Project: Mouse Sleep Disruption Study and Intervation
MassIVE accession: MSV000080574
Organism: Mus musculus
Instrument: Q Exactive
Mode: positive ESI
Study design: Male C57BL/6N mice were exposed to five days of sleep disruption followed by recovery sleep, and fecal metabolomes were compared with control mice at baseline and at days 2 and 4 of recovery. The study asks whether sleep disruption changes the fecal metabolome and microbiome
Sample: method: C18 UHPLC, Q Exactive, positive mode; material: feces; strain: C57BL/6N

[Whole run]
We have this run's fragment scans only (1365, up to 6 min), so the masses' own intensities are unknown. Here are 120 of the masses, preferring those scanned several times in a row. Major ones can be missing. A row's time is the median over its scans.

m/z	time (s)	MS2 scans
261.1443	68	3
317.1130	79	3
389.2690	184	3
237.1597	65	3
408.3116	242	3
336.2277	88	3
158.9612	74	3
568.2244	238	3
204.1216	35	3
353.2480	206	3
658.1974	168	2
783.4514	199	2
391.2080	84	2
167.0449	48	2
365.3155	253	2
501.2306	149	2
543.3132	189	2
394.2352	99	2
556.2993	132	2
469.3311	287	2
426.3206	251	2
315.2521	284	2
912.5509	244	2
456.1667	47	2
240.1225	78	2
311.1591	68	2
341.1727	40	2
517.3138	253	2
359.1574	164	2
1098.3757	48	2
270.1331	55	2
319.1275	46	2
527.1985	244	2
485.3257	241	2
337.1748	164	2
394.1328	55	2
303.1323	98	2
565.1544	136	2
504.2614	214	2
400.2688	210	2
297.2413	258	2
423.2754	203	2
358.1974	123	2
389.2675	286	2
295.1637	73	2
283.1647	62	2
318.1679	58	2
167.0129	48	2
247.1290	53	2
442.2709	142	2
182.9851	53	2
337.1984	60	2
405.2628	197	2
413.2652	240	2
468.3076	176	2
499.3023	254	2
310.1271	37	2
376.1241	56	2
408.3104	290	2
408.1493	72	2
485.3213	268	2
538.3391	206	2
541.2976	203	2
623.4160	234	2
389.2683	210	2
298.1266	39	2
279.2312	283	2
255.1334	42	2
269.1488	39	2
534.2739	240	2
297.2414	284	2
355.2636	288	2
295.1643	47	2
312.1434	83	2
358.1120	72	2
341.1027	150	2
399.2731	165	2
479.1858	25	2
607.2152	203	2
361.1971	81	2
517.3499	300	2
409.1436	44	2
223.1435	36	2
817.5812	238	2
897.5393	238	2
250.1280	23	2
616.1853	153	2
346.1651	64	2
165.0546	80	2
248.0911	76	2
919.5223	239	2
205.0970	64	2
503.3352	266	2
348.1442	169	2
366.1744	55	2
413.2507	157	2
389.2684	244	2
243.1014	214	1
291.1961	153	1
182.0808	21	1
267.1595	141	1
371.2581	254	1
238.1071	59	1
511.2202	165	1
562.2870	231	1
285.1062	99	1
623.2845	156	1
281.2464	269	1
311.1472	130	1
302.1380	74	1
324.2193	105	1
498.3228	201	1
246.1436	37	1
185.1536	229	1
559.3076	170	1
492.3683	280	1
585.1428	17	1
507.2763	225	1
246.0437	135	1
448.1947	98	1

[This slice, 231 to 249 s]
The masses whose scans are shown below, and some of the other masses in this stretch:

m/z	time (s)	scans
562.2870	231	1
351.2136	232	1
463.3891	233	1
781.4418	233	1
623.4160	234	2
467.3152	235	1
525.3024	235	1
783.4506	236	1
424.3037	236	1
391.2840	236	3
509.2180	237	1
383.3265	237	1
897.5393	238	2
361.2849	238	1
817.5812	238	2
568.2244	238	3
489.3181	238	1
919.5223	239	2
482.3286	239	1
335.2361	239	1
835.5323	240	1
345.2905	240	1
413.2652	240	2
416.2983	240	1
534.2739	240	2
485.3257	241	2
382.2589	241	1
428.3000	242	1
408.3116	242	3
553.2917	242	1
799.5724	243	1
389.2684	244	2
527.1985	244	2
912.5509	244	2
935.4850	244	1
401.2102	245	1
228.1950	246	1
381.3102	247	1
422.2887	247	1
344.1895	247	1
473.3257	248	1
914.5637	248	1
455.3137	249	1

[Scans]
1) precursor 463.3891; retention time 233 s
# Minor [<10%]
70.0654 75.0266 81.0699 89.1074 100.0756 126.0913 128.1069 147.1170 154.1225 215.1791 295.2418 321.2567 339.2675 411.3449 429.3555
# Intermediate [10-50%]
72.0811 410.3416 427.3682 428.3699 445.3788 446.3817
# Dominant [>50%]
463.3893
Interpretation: C28H51N2O3+; most likely C28H50N2O3 as [M+H]+. No structure assigned.

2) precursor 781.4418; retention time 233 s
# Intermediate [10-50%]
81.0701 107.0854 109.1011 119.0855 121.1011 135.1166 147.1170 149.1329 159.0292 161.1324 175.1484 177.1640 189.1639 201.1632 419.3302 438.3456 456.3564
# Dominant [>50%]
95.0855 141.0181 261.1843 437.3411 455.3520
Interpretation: C41H65O14+; most likely C41H64O14 as [M+H]+. No structure assigned.

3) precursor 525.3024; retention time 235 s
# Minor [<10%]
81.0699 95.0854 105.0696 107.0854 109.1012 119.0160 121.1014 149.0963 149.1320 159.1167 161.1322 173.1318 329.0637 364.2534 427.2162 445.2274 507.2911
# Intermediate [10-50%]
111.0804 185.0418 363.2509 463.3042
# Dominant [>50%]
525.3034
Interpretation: Precursor loses H2O to 507.2911, C6H10O5 to 363.2509. Ion formula probably C26H46NaO9+. A better scan would help confirm this.

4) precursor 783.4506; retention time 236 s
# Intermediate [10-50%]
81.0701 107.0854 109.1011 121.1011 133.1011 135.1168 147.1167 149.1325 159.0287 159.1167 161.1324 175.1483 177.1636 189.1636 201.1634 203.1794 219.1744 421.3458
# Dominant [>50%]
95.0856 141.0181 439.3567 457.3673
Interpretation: C41H67O14+; most likely C41H66O14 as [M+H]+. No structure assigned.

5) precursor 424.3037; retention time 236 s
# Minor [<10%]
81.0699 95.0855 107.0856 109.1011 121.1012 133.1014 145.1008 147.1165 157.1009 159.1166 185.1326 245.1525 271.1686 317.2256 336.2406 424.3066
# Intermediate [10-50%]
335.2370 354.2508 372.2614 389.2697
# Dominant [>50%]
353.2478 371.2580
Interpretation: C24H42NO5+; most likely C24H38O5 as [M+NH4]+. No structure assigned. Class: Steroids and steroid derivatives. A better scan would help confirm this.
Ranked candidates for C24H38O5 [M+NH4]+: 23% 3-alpha-7-beta-12-keto, CC(CCC(=O)O)C1CCC2C3C(O)CC4CC(O)CCC4(C)C3CC(=O)C12C; 11% 7-Ketodeoxycholic acid, CC(CCC(=O)O)C1CCC2C3C(=O)CC4CC(O)CCC4(C)C3CC(O)C12C; 5% 3beta,7alpha,12alpha-Trihydroxychol-5-en-24-oic Acid, CC(CCC(=O)O)C1CCC2C3C(O)C=C4CC(O)CCC4(C)C3CC(O)C12C; 4% 3-Dehydrocholic acid, CC(CCC(=O)O)C1CCC2C3C(O)CC4CC(=O)CCC4(C)C3CC(O)C12C; 57% none of these

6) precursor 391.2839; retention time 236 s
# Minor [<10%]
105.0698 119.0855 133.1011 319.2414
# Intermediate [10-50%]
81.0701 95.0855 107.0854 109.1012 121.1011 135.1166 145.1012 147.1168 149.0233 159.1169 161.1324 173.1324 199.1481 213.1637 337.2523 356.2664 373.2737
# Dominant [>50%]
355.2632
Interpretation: Precursor loses H2O to 373.2737, 2 H2O to 355.2632, 3 H2O to 337.2523. [M+H]+ of C24H38O4; probably 12-Ketolithocholic acid, CC(CCC(=O)O)C1CCC2C3CCC4CC(O)CCC4(C)C3CC(=O)C12C or a near isomer. Class: Steroids and steroid derivatives.
Ranked candidates for C24H38O4 [M+H]+: 27% 12-Ketolithocholic acid, CC(CCC(=O)O)C1CCC2C3CCC4CC(O)CCC4(C)C3CC(=O)C12C; 12% 3beta-Hydroxy-11-oxo-5beta-cholan-24-oic Acid, CC(CCC(=O)O)C1CCC2C3CCC4CC(O)CCC4(C)C3C(=O)CC12C; 6% 3alpha,7beta-Dihydroxy-5beta-chol-22-en-24-oic Acid, CC(C=CC(=O)O)C1CCC2C3C(O)CC4CC(O)CCC4(C)C3CCC12C; 5% 7beta-Hydroxy-12-oxo-5beta-cholan-24-oic Acid, CC(CCC(=O)O)C1CCC2C3C(O)CC4CCCCC4(C)C3CC(=O)C12C; 50% none of these

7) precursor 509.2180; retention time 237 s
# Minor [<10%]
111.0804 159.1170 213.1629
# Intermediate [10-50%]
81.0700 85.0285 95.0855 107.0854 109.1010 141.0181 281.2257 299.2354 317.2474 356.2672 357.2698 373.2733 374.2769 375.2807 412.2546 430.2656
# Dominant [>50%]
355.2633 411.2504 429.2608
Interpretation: C24H38NaO8S+; most likely C24H38O8S as [M+Na]+. No structure assigned.

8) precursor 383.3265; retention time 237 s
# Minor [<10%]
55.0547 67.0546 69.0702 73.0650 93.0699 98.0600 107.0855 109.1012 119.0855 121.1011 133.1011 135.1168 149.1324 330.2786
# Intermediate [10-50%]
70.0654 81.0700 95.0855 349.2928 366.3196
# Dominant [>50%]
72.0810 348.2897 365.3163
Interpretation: C22H43N2O3+; most likely C22H42N2O3 as [M+H]+. No structure assigned.

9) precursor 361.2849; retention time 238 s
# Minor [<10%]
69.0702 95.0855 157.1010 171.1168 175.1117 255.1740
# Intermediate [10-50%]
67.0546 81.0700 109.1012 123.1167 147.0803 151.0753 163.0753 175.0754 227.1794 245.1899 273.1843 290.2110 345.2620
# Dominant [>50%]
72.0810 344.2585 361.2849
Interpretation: Ion formula C22H37N2O2+; adduct and structure open.

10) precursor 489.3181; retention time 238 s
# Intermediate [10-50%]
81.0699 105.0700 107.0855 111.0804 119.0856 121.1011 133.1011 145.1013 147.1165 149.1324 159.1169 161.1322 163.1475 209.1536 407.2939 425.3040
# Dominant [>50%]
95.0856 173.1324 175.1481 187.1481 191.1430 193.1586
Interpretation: C29H45O6+; most likely C29H44O6 as [M+H]+. No structure assigned.
Ranked candidates for C29H44O6 [M+H]+: 16% CC1(C)CCC2(C(=O)O)CCC3=C(CCC4C3(C)CCC3C4(C)CC(O)C(O)C3(C)C(=O)O)C2C1; 84% none of these

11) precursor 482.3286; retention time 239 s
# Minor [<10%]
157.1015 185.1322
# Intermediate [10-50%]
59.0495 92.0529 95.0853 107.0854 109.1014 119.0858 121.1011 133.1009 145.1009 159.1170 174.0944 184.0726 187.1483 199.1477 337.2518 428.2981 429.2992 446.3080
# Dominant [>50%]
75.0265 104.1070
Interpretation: Precursor loses 2 H2O to 446.3080, 3 H2O to 428.2981. [M+H]+ of C27H47NO4S; a weak lead is CSCCNC1CCC2(C)C(C1)CC(O)C1C2CC(O)C2(C)C(C(C)CCC(=O)O)CCC12 or something close to it.

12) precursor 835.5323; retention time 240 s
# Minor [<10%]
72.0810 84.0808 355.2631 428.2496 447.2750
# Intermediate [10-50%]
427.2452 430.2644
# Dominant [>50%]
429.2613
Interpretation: Appears at about the same time as scan 5, and together they fit one molecule, C24H38O5, as [M+NH4]+ there and [2M+Na]+ here. So this ion is probably C48H76NaO10+.

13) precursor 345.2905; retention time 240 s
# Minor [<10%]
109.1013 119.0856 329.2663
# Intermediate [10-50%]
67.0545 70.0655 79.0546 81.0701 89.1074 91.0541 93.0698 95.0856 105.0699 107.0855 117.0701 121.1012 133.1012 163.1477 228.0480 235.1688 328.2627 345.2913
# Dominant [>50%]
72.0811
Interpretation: Ion formula probably C22H37N2O+.

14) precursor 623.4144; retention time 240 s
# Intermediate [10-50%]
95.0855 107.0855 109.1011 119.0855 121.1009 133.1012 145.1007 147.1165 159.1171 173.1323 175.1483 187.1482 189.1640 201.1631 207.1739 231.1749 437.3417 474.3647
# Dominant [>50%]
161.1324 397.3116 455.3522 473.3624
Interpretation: C35H59O9+; most likely C35H58O9 as [M+H]+. No structure assigned.

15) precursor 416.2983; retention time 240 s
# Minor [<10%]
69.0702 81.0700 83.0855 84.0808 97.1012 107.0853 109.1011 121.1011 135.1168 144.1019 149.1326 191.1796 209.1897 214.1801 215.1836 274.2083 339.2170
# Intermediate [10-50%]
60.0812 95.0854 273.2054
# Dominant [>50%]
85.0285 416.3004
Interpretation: Lipid: CAR 15:1;O2 (C22H41NO6, [M+H]+).

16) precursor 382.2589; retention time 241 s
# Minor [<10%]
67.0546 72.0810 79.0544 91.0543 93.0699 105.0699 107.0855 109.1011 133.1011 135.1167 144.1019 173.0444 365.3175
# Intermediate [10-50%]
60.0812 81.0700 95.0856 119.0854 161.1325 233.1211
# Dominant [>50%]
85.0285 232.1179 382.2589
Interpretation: Fragments are those of a acylcarnitine. Mass fits CAR 14:3;O, C21H35NO5, as [M+H]+.

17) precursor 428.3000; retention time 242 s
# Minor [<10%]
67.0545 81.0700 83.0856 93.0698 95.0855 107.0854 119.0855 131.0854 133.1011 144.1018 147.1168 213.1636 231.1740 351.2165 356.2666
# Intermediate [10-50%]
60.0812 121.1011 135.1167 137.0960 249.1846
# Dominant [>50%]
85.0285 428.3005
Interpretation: CAR 16:2;O2, C23H41NO6, [M+H]+; acylcarnitine by its class-specific fragments.

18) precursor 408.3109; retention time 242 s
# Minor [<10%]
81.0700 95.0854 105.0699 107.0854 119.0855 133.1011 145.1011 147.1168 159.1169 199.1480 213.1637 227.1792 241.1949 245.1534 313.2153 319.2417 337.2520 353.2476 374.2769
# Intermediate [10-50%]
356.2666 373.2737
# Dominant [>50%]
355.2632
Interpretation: Precursor loses H2O + NH3 to 373.2737. [M+NH4]+ of C24H38O4; a weak lead is 7alpha-hydroxy-3-oxo-5beta-cholan-24-oate, CC(CCC(=O)O)C1CCC2C3C(O)CC4CC(=O)CCC4(C)C3CCC12C or something close to it. Class: Steroids and steroid derivatives.

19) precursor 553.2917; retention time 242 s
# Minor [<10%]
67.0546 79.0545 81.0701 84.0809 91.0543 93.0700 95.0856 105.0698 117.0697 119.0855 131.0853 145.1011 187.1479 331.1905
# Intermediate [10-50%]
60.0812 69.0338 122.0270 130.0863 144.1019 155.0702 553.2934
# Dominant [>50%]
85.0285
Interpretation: Fragments with one fitting formula: 131.0853 C10H11+, 93.0700 C7H9+, 85.0285 C4H5O2+, 69.0338 C4H5O+, 60.0812 C3H10N+. Often a marker: 85.0285 (the acylcarnitine marker); isomers are possible. Formula: undetermined. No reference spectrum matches.

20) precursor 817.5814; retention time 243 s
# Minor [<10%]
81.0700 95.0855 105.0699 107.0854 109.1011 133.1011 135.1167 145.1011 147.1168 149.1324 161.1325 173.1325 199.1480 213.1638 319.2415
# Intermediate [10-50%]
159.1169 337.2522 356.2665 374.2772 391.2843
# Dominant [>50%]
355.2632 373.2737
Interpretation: Ion formula C48H81O10+; adduct and structure open.

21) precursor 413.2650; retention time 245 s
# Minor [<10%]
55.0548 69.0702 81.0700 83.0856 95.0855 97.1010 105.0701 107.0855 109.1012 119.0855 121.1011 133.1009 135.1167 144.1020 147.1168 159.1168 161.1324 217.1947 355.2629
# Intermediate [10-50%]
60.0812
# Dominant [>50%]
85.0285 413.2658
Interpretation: Appears at about the same time as scan 18, and together they fit one molecule, C24H38O4, as [M+NH4]+ there and [M+Na]+ here. So this ion is probably C24H38NaO4+.
Ranked candidates for C24H38O4 [M+Na]+: 12% 3a,7k-chenodeoxy-cholic-acid, CC(CCC(=O)O)C1CCC2C3C(=O)CC4CC(O)CCC4(C)C3CCC12C; 6% CC(CCC(=O)O)C1CCC2C3CC(=O)C4CC(O)CCC4(C)C3CCC12C; 82% none of these

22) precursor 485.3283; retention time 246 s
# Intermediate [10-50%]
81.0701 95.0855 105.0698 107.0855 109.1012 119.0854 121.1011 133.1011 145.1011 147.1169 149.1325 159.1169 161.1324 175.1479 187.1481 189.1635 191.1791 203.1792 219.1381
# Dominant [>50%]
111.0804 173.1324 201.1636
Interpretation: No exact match. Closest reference: Asiatic Acid, CC1CCC2(C(=O)O)CCC3(C)C(=CCC4C5(C)CC(O)C(O)C(C)(CO)C5CCC43C)C2C1C ([M+H-H2O]+ 471.3469), shifted by +13.9793 (+O -H2). That gives C30H45O5+. The link is tentative.

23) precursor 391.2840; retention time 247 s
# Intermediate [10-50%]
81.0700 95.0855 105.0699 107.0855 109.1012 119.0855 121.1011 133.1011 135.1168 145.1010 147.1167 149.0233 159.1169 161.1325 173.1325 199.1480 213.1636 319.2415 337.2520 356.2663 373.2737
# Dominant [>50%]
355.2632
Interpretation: Ion formula C24H39O4+; adduct and structure open.

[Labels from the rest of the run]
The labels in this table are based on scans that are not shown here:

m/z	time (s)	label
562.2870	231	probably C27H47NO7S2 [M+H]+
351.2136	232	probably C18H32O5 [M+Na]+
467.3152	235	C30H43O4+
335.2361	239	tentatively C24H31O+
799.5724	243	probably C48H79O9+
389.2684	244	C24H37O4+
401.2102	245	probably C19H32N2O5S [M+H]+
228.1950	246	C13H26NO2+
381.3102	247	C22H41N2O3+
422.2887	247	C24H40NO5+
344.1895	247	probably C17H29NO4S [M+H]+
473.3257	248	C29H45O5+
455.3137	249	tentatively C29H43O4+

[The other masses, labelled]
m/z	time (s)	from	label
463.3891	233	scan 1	probably C28H50N2O3 [M+H]+
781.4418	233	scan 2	probably C41H64O14 [M+H]+
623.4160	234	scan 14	probably C35H58O9 [M+H]+
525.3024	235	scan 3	tentatively C26H46NaO9+
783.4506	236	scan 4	probably C41H66O14 [M+H]+
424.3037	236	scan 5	probably C24H38O5 [M+NH4]+
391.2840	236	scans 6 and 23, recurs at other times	likely 12-Ketolithocholic acid or an isomer, C24H38O4 [M+H]+ (perhaps background, or a peak's tail)
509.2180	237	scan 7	probably C24H38O8S [M+Na]+
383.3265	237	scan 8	probably C22H42N2O3 [M+H]+
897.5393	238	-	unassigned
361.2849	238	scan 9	C22H37N2O2+
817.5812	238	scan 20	C48H81O10+
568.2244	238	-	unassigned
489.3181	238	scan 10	probably C29H44O6 [M+H]+
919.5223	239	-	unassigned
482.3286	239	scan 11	tentatively CSCCNC1CCC2(C)C(C1)CC(O)C1C2CC(O)C2(C)C(C(C)CCC(=O)O)CCC12 or an isomer, C27H47NO4S [M+H]+
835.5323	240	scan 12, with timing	probably [2M+Na]+ of the molecule that gives 424.3037 (C24H38O5)
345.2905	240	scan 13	tentatively C22H37N2O+
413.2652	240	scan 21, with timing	probably [M+Na]+ of the molecule that gives 408.3116 (tentatively 7alpha-hydroxy-3-oxo-5beta-cholan-24-oate or an isomer)
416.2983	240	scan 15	CAR 15:1;O2, C22H41NO6 [M+H]+
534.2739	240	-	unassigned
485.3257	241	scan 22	C30H45O5+
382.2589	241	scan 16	CAR 14:3;O, C21H35NO5 [M+H]+
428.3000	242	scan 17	CAR 16:2;O2, C23H41NO6 [M+H]+
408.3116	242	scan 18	tentatively 7alpha-hydroxy-3-oxo-5beta-cholan-24-oate or an isomer, C24H38O4 [M+NH4]+
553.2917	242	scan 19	unassigned
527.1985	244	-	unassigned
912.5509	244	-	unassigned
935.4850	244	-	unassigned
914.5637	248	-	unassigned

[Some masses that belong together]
- At 236 s, 2 masses probably come from one molecule, C24H38O5: 424.3037 [M+NH4]+ and 835.5323 [2M+Na]+.
- At 242 s, 2 masses probably come from one molecule, tentatively 7alpha-hydroxy-3-oxo-5beta-cholan-24-oate or an isomer (C24H38O4): 408.3116 [M+NH4]+ and 413.2652 [M+Na]+.